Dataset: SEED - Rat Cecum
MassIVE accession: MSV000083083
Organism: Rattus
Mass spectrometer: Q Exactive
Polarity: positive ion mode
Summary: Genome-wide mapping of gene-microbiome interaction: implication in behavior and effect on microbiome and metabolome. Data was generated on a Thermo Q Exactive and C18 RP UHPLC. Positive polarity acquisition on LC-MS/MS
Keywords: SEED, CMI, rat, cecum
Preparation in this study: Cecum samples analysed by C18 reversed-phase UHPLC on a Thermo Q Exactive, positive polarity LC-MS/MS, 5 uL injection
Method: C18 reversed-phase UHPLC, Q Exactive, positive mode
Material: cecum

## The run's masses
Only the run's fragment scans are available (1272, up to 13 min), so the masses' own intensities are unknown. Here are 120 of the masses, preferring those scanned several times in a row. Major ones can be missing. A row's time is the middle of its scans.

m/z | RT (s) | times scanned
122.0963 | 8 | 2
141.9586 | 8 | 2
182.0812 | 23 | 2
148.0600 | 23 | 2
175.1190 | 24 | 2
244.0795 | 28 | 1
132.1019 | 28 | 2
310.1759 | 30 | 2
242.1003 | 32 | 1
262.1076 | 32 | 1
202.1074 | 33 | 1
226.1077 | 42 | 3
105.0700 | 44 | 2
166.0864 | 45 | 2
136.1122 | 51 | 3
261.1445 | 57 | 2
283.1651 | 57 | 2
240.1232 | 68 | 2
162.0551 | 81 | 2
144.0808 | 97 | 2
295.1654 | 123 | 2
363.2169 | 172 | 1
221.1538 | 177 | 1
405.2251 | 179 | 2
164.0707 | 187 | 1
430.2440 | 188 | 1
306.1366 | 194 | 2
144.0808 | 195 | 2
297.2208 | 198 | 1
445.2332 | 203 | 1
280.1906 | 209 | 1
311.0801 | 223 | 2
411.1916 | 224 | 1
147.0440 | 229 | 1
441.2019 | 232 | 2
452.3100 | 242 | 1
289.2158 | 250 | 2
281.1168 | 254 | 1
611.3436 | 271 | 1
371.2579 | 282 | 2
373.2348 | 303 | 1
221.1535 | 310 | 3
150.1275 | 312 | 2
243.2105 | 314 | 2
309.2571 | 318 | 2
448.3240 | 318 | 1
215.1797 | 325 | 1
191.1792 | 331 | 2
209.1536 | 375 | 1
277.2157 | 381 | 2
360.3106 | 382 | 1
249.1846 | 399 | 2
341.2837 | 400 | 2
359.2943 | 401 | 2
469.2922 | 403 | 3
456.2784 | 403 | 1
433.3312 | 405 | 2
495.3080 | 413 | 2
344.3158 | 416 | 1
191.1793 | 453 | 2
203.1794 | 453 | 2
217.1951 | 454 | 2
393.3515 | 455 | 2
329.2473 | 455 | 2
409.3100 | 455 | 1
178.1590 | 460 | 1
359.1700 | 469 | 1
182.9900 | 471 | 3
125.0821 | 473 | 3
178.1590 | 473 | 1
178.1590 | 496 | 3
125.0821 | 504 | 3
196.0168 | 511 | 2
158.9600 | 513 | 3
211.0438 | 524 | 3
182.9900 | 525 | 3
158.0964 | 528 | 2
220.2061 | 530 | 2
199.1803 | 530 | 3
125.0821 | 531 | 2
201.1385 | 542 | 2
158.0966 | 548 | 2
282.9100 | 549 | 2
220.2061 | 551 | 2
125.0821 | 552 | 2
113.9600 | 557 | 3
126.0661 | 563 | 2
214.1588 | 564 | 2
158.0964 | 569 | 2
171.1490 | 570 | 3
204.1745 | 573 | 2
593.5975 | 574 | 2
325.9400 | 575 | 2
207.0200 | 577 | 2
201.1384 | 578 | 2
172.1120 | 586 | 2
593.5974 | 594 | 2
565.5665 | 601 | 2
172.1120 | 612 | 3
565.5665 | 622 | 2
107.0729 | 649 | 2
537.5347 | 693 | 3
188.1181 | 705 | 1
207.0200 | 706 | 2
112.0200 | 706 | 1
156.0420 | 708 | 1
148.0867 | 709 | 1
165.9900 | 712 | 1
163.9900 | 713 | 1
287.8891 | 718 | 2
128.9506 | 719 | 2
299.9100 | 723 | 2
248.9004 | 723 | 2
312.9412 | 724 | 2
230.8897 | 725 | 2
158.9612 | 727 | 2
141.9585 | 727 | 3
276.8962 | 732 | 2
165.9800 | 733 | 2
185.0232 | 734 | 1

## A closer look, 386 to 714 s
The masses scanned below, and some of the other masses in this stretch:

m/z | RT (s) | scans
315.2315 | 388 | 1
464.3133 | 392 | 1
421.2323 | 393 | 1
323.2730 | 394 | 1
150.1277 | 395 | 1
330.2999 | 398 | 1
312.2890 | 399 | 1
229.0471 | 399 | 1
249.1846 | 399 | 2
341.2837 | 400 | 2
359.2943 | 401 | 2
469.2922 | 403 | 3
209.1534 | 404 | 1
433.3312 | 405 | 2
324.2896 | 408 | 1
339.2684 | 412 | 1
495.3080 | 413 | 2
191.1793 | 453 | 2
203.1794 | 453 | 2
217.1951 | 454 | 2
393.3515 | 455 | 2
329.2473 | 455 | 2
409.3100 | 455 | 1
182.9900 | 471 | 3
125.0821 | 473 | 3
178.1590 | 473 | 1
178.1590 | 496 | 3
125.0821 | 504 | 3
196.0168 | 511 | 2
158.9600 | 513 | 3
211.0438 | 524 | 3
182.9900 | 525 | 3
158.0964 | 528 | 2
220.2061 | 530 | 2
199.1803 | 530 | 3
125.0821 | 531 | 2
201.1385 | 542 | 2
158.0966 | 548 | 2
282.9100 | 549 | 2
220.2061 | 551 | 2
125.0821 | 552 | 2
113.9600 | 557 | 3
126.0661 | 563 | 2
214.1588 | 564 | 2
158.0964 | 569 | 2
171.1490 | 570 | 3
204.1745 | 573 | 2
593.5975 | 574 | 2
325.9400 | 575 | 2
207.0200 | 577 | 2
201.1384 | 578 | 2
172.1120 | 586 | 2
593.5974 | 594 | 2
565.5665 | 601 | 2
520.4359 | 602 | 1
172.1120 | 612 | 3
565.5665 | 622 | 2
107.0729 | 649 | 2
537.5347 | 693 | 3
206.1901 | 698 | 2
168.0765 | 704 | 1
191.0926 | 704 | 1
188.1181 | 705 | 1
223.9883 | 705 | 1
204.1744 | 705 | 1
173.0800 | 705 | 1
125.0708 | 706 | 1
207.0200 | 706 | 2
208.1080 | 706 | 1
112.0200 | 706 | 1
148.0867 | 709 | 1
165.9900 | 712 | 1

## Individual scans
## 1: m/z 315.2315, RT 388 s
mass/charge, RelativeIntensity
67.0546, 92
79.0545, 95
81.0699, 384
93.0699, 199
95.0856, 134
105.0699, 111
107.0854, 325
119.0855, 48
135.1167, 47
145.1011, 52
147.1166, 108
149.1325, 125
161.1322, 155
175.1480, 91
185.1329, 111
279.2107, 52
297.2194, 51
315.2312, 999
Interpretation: Ion formula C21H31O2+; adduct and structure open. Likely class: Steroids and steroid derivatives.
Peak formulas, by exact mass: 67.0546: C5H7+; 79.0545: C6H7+; 81.0699: C6H9+; 93.0699: C7H9+; 95.0856: C7H11+; 105.0699: C8H9+; 107.0854: C8H11+; 119.0855: C9H11+; 135.1167: C10H15+; 145.1011: C11H13+; 147.1166: C11H15+; 149.1325: C11H17+; 161.1322: C12H17+; 175.1480: C13H19+; 185.1329: C14H17+; 279.2107: C21H27+ (loss of 2 H2O); 315.2312: C21H31O2+ (precursor)

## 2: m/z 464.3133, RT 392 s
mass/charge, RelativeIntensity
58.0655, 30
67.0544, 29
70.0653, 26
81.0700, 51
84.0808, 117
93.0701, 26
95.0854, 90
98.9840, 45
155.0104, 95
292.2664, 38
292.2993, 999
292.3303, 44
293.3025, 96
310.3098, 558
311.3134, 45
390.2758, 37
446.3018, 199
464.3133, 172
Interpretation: Ion C23H47NO6P+, likely [M+H]+ of C23H46NO6P; structure open.
Structure candidates for C23H46NO6P [M+H]+, most likely first: CCCCCC=CCC=CCCCCCCCCNCCOP(=O)(O)OCC(O)CO (in silico) 0.13; not listed 0.87
Peak formulas, by exact mass: 81.0700: C6H9+; 84.0808: C5H10N+; 95.0854: C7H11+; 98.9840: H4O4P+; 155.0104: C3H8O5P+; 292.2993: C20H38N+; 310.3098: C20H40NO+; 446.3018: C23H45NO5P+ (loss of H2O); 464.3133: C23H47NO6P+ (precursor)

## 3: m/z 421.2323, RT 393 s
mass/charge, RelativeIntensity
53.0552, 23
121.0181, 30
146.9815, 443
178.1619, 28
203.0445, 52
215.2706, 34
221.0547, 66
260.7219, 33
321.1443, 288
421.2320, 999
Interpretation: Ion C18H39NaO7P+, likely [M+Na]+ of C18H39O7P; structure open. Likely class: Organic phosphoric acids and derivatives.
Structure candidates for C18H39O7P [M+Na]+, most likely first: Tri(butoxyethyl)phosphate, CCCCOCCOP(=O)(OCCOCCCC)OCCOCCCC 0.17; not listed 0.83
Peak formulas, by exact mass: 146.9815: C2H5NaO4P+; 203.0445: C6H13NaO4P+; 221.0547: C6H15NaO5P+; 321.1443: C12H27NaO6P+; 421.2320: C18H39NaO7P+ (precursor)

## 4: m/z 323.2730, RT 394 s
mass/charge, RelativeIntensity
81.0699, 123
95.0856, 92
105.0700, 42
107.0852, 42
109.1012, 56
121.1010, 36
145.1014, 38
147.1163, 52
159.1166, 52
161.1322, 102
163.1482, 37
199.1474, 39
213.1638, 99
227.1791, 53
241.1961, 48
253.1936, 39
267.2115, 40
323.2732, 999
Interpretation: Ion formula C24H35+; adduct and structure open.
Peak formulas, by exact mass: 81.0699: C6H9+; 95.0856: C7H11+; 105.0700: C8H9+; 107.0852: C8H11+; 109.1012: C8H13+; 121.1010: C9H13+; 145.1014: C11H13+; 147.1163: C11H15+; 159.1166: C12H15+; 161.1322: C12H17+; 163.1482: C12H19+; 199.1474: C15H19+; 213.1638: C16H21+; 227.1791: C17H23+ (loss of C7H12); 267.2115: C20H27+ (loss of C4H8); 323.2732: C24H35+ (precursor)

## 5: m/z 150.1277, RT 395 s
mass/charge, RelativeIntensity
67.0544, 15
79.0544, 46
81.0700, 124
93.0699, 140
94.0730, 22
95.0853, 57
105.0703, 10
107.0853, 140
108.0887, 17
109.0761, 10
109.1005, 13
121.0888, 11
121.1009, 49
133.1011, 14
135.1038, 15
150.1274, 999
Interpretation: Ion formula C10H16N+; adduct and structure open.
Peak formulas, by exact mass: 67.0544: C5H7+ (loss of C5H9N); 79.0544: C6H7+ (loss of C4H9N); 81.0700: C6H9+ (loss of C4H7N); 93.0699: C7H9+ (loss of C3H7N); 95.0853: C7H11+ (loss of C3H5N); 105.0703: C8H9+ (loss of C2H7N); 107.0853: C8H11+ (loss of C2H5N); 109.1005: C8H13+ (loss of C2H3N); 121.1009: C9H13+ (loss of CH3N); 133.1011: C10H13+ (loss of NH3); 135.1038: C9H13N+•; 150.1274: C10H16N+ (precursor)

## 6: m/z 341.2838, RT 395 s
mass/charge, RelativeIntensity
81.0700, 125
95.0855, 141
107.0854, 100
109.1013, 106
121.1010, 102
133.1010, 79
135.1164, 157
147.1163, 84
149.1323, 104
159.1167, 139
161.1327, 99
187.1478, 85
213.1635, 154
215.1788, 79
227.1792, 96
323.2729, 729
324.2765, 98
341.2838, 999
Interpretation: Ion formula C24H37O+; adduct and structure open. Likely class: Steroids and steroid derivatives.
Structure candidates, most likely first: CC(CCC=O)C1CCC2C3CCC4CC(O)CCC4(C)C3=CCC12C as [M+H-H2O]+ 0.04; CC(=O)CCCC1CCC2C3CC=C4CC(O)CCC4(C)C3CCC12C as [M+H-H2O]+ 0.03; Lithocholic acid, CC(CCC(=O)O)C1CCC2C3CCC4CC(O)CCC4(C)C3CCC12C as [M+H-2H2O]+ 0.03; not listed 0.90
Peak formulas, by exact mass: 81.0700: C6H9+; 95.0855: C7H11+; 107.0854: C8H11+; 109.1013: C8H13+; 121.1010: C9H13+; 133.1010: C10H13+; 135.1164: C10H15+; 147.1163: C11H15+; 149.1323: C11H17+; 159.1167: C12H15+; 161.1327: C12H17+; 187.1478: C14H19+; 213.1635: C16H21+; 215.1788: C16H23+; 227.1792: C17H23+; 323.2729: C24H35+ (loss of H2O); 341.2838: C24H37O+ (precursor)

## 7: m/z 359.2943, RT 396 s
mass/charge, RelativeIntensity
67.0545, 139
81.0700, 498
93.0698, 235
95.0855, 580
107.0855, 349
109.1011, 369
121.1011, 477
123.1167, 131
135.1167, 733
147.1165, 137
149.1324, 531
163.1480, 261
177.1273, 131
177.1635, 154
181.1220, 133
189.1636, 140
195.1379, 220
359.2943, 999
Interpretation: [M+H-H2O]+ of Lithocholic acid (C24H40O3); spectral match. CC(CCC(=O)O)C1CCC2C3CCC4CC(O)CCC4(C)C3CCC12C.
Peak formulas, by exact mass: 67.0545: C5H7+; 81.0700: C6H9+; 93.0698: C7H9+; 95.0855: C7H11+; 107.0855: C8H11+; 109.1011: C8H13+; 121.1011: C9H13+; 123.1167: C9H15+; 135.1167: C10H15+; 147.1165: C11H15+; 149.1324: C11H17+; 163.1480: C12H19+; 177.1273: C12H17O+; 177.1635: C13H21+; 181.1220: C11H17O2+; 189.1636: C14H21+; 195.1379: C12H19O2+; 359.2943: C24H39O2+ (precursor)

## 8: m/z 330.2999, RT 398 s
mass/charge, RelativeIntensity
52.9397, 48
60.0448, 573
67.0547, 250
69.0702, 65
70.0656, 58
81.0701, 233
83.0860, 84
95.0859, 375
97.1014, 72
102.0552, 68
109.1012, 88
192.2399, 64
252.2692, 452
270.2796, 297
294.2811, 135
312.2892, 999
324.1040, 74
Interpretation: Ion C19H40NO3+, likely [M+H]+ of C19H39NO3; structure open. Likely class: Sphingolipids.
Peak formulas, by exact mass: 60.0448: C2H6NO+; 67.0547: C5H7+; 69.0702: C5H9+; 70.0656: C4H8N+; 81.0701: C6H9+; 83.0860: C6H11+; 95.0859: C7H11+; 97.1014: C7H13+; 102.0552: C4H8NO2+; 109.1012: C8H13+; 252.2692: C17H34N+ (loss of C2H6O3); 270.2796: C17H36NO+ (loss of C2H4O2); 312.2892: C19H38NO2+ (loss of H2O)

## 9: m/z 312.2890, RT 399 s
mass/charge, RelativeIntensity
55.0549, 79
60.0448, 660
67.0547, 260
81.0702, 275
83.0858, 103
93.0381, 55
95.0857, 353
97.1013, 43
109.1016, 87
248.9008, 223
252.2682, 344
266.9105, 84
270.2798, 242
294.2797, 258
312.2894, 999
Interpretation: Comes out with scan 8, and the two masses fit one molecule, C19H39NO3, as [M+H]+ there and [M+H-H2O]+ here. That would make the ion C19H38NO2+.
Peak formulas, by exact mass: 55.0549: C4H7+; 60.0448: C2H6NO+; 67.0547: C5H7+; 81.0702: C6H9+; 83.0858: C6H11+; 95.0857: C7H11+; 97.1013: C7H13+; 109.1016: C8H13+; 252.2682: C17H34N+ (loss of C2H4O2); 270.2798: C17H36NO+ (loss of C2H2O); 294.2797: C19H36NO+ (loss of H2O); 312.2894: C19H38NO2+ (precursor)

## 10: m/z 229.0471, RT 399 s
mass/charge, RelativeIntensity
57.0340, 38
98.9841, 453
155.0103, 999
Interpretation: Ion formula C6H14O7P+; adduct and structure open.
Peak formulas, by exact mass: 98.9841: H4O4P+; 155.0103: C3H8O5P+ (loss of C3H6O2)

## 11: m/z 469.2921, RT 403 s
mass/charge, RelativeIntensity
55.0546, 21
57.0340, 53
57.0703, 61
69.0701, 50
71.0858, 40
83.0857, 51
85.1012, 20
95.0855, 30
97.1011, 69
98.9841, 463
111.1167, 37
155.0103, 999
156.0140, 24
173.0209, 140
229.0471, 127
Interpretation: Lipid LPG O-16:1 (C22H45O8P, [M+H]+); chains and positions are not fixed.
Peak formulas, by exact mass: 57.0340: C3H5O+; 57.0703: C4H9+; 69.0701: C5H9+; 71.0858: C5H11+; 83.0857: C6H11+; 97.1011: C7H13+; 98.9841: H4O4P+; 155.0103: C3H8O5P+; 173.0209: C3H10O6P+; 229.0471: C6H14O7P+

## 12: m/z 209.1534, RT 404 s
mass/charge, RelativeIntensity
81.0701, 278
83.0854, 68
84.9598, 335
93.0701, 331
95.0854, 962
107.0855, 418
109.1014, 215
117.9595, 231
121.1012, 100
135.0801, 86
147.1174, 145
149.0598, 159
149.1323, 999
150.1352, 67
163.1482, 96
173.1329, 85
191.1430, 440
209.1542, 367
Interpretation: Ion formula C13H21O2+; adduct and structure open.
Peak formulas, by exact mass: 81.0701: C6H9+; 83.0854: C6H11+; 93.0701: C7H9+; 95.0854: C7H11+; 107.0855: C8H11+; 109.1014: C8H13+; 121.1012: C9H13+ (loss of C4H8O2); 135.0801: C9H11O+ (loss of C4H10O); 147.1174: C11H15+ (loss of C2H6O2); 149.1323: C11H17+ (loss of C2H4O2); 163.1482: C12H19+ (loss of CH2O2); 173.1329: C13H17+ (loss of 2 H2O); 191.1430: C13H19O+ (loss of H2O); 209.1542: C13H21O2+ (precursor)

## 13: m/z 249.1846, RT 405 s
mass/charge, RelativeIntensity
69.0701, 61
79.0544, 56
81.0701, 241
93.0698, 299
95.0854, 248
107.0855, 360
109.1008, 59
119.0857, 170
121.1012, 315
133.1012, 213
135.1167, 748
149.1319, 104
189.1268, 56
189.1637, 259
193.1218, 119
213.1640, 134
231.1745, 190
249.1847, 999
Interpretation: Ion formula C16H25O2+; adduct and structure open.
Peak formulas, by exact mass: 69.0701: C5H9+; 79.0544: C6H7+; 81.0701: C6H9+; 93.0698: C7H9+; 95.0854: C7H11+; 107.0855: C8H11+; 109.1008: C8H13+; 119.0857: C9H11+; 121.1012: C9H13+; 133.1012: C10H13+; 135.1167: C10H15+; 149.1319: C11H17+; 189.1268: C13H17O+ (loss of C3H8O); 189.1637: C14H21+ (loss of C2H4O2); 193.1218: C12H17O2+ (loss of C4H8); 213.1640: C16H21+ (loss of 2 H2O); 231.1745: C16H23O+ (loss of H2O); 249.1847: C16H25O2+ (precursor)

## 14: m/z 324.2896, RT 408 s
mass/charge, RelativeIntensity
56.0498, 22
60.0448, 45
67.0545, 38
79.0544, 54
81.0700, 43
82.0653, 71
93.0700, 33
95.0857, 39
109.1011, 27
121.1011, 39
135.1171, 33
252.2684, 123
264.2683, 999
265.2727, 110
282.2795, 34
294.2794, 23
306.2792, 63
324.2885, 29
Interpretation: [M+H-H2O]+ of Cer 18:1;O2/2:0, C20H39NO3; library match, given at the level the spectrum supports.
Peak formulas, by exact mass: 56.0498: C3H6N+; 60.0448: C2H6NO+; 67.0545: C5H7+; 79.0544: C6H7+; 81.0700: C6H9+; 93.0700: C7H9+; 95.0857: C7H11+; 109.1011: C8H13+; 121.1011: C9H13+; 135.1171: C10H15+; 252.2684: C17H34N+ (loss of C3H4O2); 264.2683: C18H34N+ (loss of C2H4O2); 282.2795: C18H36NO+ (loss of C2H2O); 294.2794: C19H36NO+ (loss of CH2O); 306.2792: C20H36NO+ (loss of H2O); 324.2885: C20H38NO2+ (precursor)

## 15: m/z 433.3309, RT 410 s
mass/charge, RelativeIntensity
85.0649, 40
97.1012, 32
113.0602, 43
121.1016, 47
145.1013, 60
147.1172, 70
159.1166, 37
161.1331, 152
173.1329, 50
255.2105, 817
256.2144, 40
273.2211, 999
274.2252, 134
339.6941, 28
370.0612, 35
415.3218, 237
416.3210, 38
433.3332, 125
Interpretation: Ion formula C27H45O4+; adduct and structure open.
Peak formulas, by exact mass: 85.0649: C5H9O+; 113.0602: C6H9O2+; 121.1016: C9H13+; 145.1013: C11H13+; 147.1172: C11H15+; 161.1331: C12H17+; 173.1329: C13H17+; 255.2105: C19H27+; 273.2211: C19H29O+; 415.3218: C27H43O3+ (loss of H2O); 433.3332: C27H45O4+ (precursor)

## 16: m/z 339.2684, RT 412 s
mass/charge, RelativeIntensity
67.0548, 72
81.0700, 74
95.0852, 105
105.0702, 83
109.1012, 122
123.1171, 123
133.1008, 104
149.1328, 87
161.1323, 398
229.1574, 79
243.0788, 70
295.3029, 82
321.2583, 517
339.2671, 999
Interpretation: Ion formula C24H35O+; adduct and structure open.
Peak formulas, by exact mass: 67.0548: C5H7+; 81.0700: C6H9+; 95.0852: C7H11+; 105.0702: C8H9+; 109.1012: C8H13+; 123.1171: C9H15+; 133.1008: C10H13+; 149.1328: C11H17+; 161.1323: C12H17+; 321.2583: C24H33+ (loss of H2O); 339.2671: C24H35O+ (precursor)

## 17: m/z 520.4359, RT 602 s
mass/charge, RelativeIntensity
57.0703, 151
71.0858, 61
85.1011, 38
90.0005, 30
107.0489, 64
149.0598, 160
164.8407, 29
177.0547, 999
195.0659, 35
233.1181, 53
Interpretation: Ion C32H58NO4+, likely [M+NH4]+ of C32H54O4; structure open.
Peak formulas, by exact mass: 57.0703: C4H9+; 71.0858: C5H11+; 107.0489: C7H7O+; 149.0598: C9H9O2+; 177.0547: C10H9O3+; 233.1181: C14H17O3+

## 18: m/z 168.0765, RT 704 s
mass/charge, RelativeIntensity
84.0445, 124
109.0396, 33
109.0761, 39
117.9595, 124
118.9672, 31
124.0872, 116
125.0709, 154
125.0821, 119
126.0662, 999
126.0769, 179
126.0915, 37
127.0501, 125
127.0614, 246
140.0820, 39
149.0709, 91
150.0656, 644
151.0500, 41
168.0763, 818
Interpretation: Ion C7H10N3O2+, likely [M+H]+ of C7H9N3O2; structure open.
Peak formulas, by exact mass: 84.0445: C4H6NO+ (loss of C3H4N2O); 124.0872: C6H10N3+ (loss of CO2); 125.0709: C6H9N2O+ (loss of HNCO); 126.0662: C5H8N3O+ (loss of C2H2O); 127.0501: C5H7N2O2+ (loss of C2H3N); 150.0656: C7H8N3O+ (loss of H2O); 151.0500: C7H7N2O2+ (loss of NH3); 168.0763: C7H10N3O2+ (precursor)

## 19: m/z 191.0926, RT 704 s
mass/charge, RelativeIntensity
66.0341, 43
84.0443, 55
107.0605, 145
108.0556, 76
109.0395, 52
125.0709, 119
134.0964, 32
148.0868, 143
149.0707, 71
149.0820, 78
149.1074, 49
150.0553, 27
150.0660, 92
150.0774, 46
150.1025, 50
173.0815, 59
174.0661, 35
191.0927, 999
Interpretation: Ion formula C9H11N4O+; adduct and structure open.
Peak formulas, by exact mass: 66.0341: C4H4N+; 84.0443: C4H6NO+; 107.0605: C6H7N2+ (loss of C3H4N2O); 108.0556: C5H6N3+ (loss of C4H5NO); 109.0395: C5H5N2O+ (loss of C4H6N2); 125.0709: C6H9N2O+ (loss of C3H2N2); 148.0868: C8H10N3+ (loss of HNCO); 149.0707: C8H9N2O+ (loss of CH2N2); 149.0820: C7H9N4+ (loss of C2H2O); 150.0660: C7H8N3O+ (loss of C2H3N); 173.0815: C9H9N4+ (loss of H2O); 174.0661: C9H8N3O+ (loss of NH3); 191.0927: C9H11N4O+ (precursor)

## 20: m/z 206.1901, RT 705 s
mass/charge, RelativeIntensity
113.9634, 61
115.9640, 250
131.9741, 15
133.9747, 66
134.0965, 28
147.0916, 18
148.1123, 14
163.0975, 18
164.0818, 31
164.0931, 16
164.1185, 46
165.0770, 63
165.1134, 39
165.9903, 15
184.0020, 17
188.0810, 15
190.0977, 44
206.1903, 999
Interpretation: Small ions: 148.1123 C10H14N+, 134.0965 C9H12N+. No confident formula. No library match.

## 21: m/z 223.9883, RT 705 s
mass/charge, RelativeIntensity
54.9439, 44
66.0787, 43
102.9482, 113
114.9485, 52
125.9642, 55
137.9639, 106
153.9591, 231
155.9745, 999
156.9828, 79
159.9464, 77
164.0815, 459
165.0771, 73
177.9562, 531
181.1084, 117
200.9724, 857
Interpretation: Likely inorganic or metal-containing ion.

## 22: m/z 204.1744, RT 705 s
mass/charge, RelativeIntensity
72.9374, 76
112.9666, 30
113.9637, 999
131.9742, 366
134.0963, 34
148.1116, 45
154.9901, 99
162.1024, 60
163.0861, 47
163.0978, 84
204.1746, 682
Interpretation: Best ion formula, uncertain: C14H22N+. A better scan would help confirm this. Some main peaks are unassigned, so the spectrum may be mixed.

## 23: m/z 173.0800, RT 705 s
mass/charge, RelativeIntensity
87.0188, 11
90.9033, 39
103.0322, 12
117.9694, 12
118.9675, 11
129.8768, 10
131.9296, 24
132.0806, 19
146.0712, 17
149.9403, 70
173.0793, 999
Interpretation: No confident formula. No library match.

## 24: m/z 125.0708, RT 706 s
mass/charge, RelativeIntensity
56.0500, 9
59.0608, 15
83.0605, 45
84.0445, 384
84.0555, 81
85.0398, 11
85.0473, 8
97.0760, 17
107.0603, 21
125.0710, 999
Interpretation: Ion formula C6H9N2O+; adduct and structure open. Likely class: Diazines.
Peak formulas, by exact mass: 83.0605: C4H7N2+ (loss of C2H2O); 84.0445: C4H6NO+ (loss of C2H3N); 97.0760: C5H9N2+ (loss of CO); 107.0603: C6H7N2+ (loss of H2O); 125.0710: C6H9N2O+ (precursor)

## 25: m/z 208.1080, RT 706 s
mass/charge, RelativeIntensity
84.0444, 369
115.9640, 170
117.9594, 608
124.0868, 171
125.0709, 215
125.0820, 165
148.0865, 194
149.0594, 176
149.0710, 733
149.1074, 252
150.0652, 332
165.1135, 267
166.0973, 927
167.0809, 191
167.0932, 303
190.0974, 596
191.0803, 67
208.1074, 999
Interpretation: Best ion formula, uncertain: C10H14N3O2+.
Structure candidates for C10H13N3O2 [M+H]+, most likely first: N-(3-acetamido-5-aminophenyl)acetamide, CC(=O)Nc1cc(N)cc(NC(C)=O)c1 0.10; N-(3-acetamido-4-aminophenyl)acetamide, CC(=O)Nc1ccc(N)c(NC(C)=O)c1 0.05; N-(4-acetamido-3-aminophenyl)acetamide, CC(=O)Nc1ccc(NC(C)=O)c(N)c1 0.03; not listed 0.82
Peak formulas, by exact mass: 84.0444: C4H6NO+; 124.0868: C6H10N3+ (loss of C4H4O2); 125.0709: C6H9N2O+ (loss of C4H5NO); 148.0865: C8H10N3+ (loss of C2H4O2); 149.0594: C9H9O2+ (loss of CH5N3); 149.0710: C8H9N2O+ (loss of C2H5NO); 149.1074: C9H13N2+ (loss of CHNO2); 150.0652: C7H8N3O+ (loss of C3H6O); 166.0973: C8H12N3O+ (loss of C2H2O); 167.0809: C8H11N2O2+ (loss of C2H3N); 167.0932: C9H13NO2+•; 190.0974: C10H12N3O+ (loss of H2O); 208.1074: C10H14N3O2+ (precursor)

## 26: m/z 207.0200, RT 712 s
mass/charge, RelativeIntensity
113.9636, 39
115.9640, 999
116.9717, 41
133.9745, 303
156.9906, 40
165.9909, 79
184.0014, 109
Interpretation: Likely inorganic or metal-containing ion. A better scan would help confirm this.

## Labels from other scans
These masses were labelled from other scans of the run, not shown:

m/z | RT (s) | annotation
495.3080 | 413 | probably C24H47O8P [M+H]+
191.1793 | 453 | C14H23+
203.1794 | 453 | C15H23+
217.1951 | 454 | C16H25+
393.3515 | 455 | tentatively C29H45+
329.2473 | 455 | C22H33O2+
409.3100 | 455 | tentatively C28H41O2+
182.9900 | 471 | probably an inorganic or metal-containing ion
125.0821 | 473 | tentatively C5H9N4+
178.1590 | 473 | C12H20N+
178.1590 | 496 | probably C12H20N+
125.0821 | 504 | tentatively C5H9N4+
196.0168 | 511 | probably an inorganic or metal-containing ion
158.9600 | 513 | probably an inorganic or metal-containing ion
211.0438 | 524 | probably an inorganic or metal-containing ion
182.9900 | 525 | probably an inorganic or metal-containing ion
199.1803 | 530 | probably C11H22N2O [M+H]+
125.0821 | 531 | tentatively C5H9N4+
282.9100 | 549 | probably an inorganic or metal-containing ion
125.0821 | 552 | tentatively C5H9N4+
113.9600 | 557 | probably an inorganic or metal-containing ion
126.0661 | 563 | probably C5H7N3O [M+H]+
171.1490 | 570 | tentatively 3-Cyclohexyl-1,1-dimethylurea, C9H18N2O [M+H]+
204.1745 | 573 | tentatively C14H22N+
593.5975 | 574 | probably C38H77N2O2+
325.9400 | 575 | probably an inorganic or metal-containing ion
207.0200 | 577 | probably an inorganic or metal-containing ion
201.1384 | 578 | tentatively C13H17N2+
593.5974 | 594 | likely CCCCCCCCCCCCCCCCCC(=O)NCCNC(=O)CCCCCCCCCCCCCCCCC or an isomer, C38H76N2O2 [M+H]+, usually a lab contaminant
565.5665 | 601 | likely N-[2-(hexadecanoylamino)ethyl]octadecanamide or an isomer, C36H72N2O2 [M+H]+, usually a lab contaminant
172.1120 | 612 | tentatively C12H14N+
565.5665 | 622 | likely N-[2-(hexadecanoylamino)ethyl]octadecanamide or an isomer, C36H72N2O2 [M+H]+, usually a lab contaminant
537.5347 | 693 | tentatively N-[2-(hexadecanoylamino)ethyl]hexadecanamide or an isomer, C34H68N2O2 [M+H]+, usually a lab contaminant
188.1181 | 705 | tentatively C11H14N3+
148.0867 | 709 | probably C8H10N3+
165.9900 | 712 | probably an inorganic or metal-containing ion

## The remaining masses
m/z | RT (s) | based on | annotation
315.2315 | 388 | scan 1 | C21H31O2+
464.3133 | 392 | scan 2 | probably C23H46NO6P [M+H]+
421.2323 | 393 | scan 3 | probably C18H39O7P [M+Na]+
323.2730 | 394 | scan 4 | C24H35+
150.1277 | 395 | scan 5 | C10H16N+
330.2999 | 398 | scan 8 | probably C19H39NO3 [M+H]+
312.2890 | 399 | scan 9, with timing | probably [M+H-H2O]+ of the molecule that gives 330.2999 (C19H39NO3)
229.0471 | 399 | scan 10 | C6H14O7P+
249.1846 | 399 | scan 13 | C16H25O2+
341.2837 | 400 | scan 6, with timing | probably [M+H-2H2O]+ of the molecule that gives 359.2943 (putatively Lithocholic acid)
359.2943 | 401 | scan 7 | putatively Lithocholic acid, C24H40O3 [M+H-H2O]+
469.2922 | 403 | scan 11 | LPG O-16:1, C22H45O8P [M+H]+
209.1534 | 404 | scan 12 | C13H21O2+
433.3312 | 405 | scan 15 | C27H45O4+
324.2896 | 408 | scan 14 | putatively Cer 18:1;O2/2:0, C20H39NO3 [M+H-H2O]+
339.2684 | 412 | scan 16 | C24H35O+
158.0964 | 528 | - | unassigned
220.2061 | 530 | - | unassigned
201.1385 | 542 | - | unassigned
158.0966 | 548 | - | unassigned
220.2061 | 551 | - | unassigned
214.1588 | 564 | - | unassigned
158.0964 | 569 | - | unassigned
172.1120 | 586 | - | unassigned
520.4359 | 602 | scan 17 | probably C32H54O4 [M+NH4]+
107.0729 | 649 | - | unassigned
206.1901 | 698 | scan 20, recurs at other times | unassigned (perhaps background, or a peak's tail)
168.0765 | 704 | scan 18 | probably C7H9N3O2 [M+H]+
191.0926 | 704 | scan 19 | C9H11N4O+
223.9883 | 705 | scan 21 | probably an inorganic or metal-containing ion
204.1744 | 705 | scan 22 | tentatively C14H22N+ (the spectrum may be mixed)
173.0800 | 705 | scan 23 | unassigned
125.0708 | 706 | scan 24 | C6H9N2O+
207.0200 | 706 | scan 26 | probably an inorganic or metal-containing ion
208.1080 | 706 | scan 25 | tentatively C10H14N3O2+
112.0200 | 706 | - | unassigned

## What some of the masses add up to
- At 398 s, 2 masses probably come from one molecule, C19H39NO3: 330.2999 [M+H]+ and 312.2890 [M+H-H2O]+.
- At 401 s, 2 masses probably come from one molecule, putatively Lithocholic acid (C24H40O3): 359.2943 [M+H-H2O]+ and 341.2837 [M+H-2H2O]+.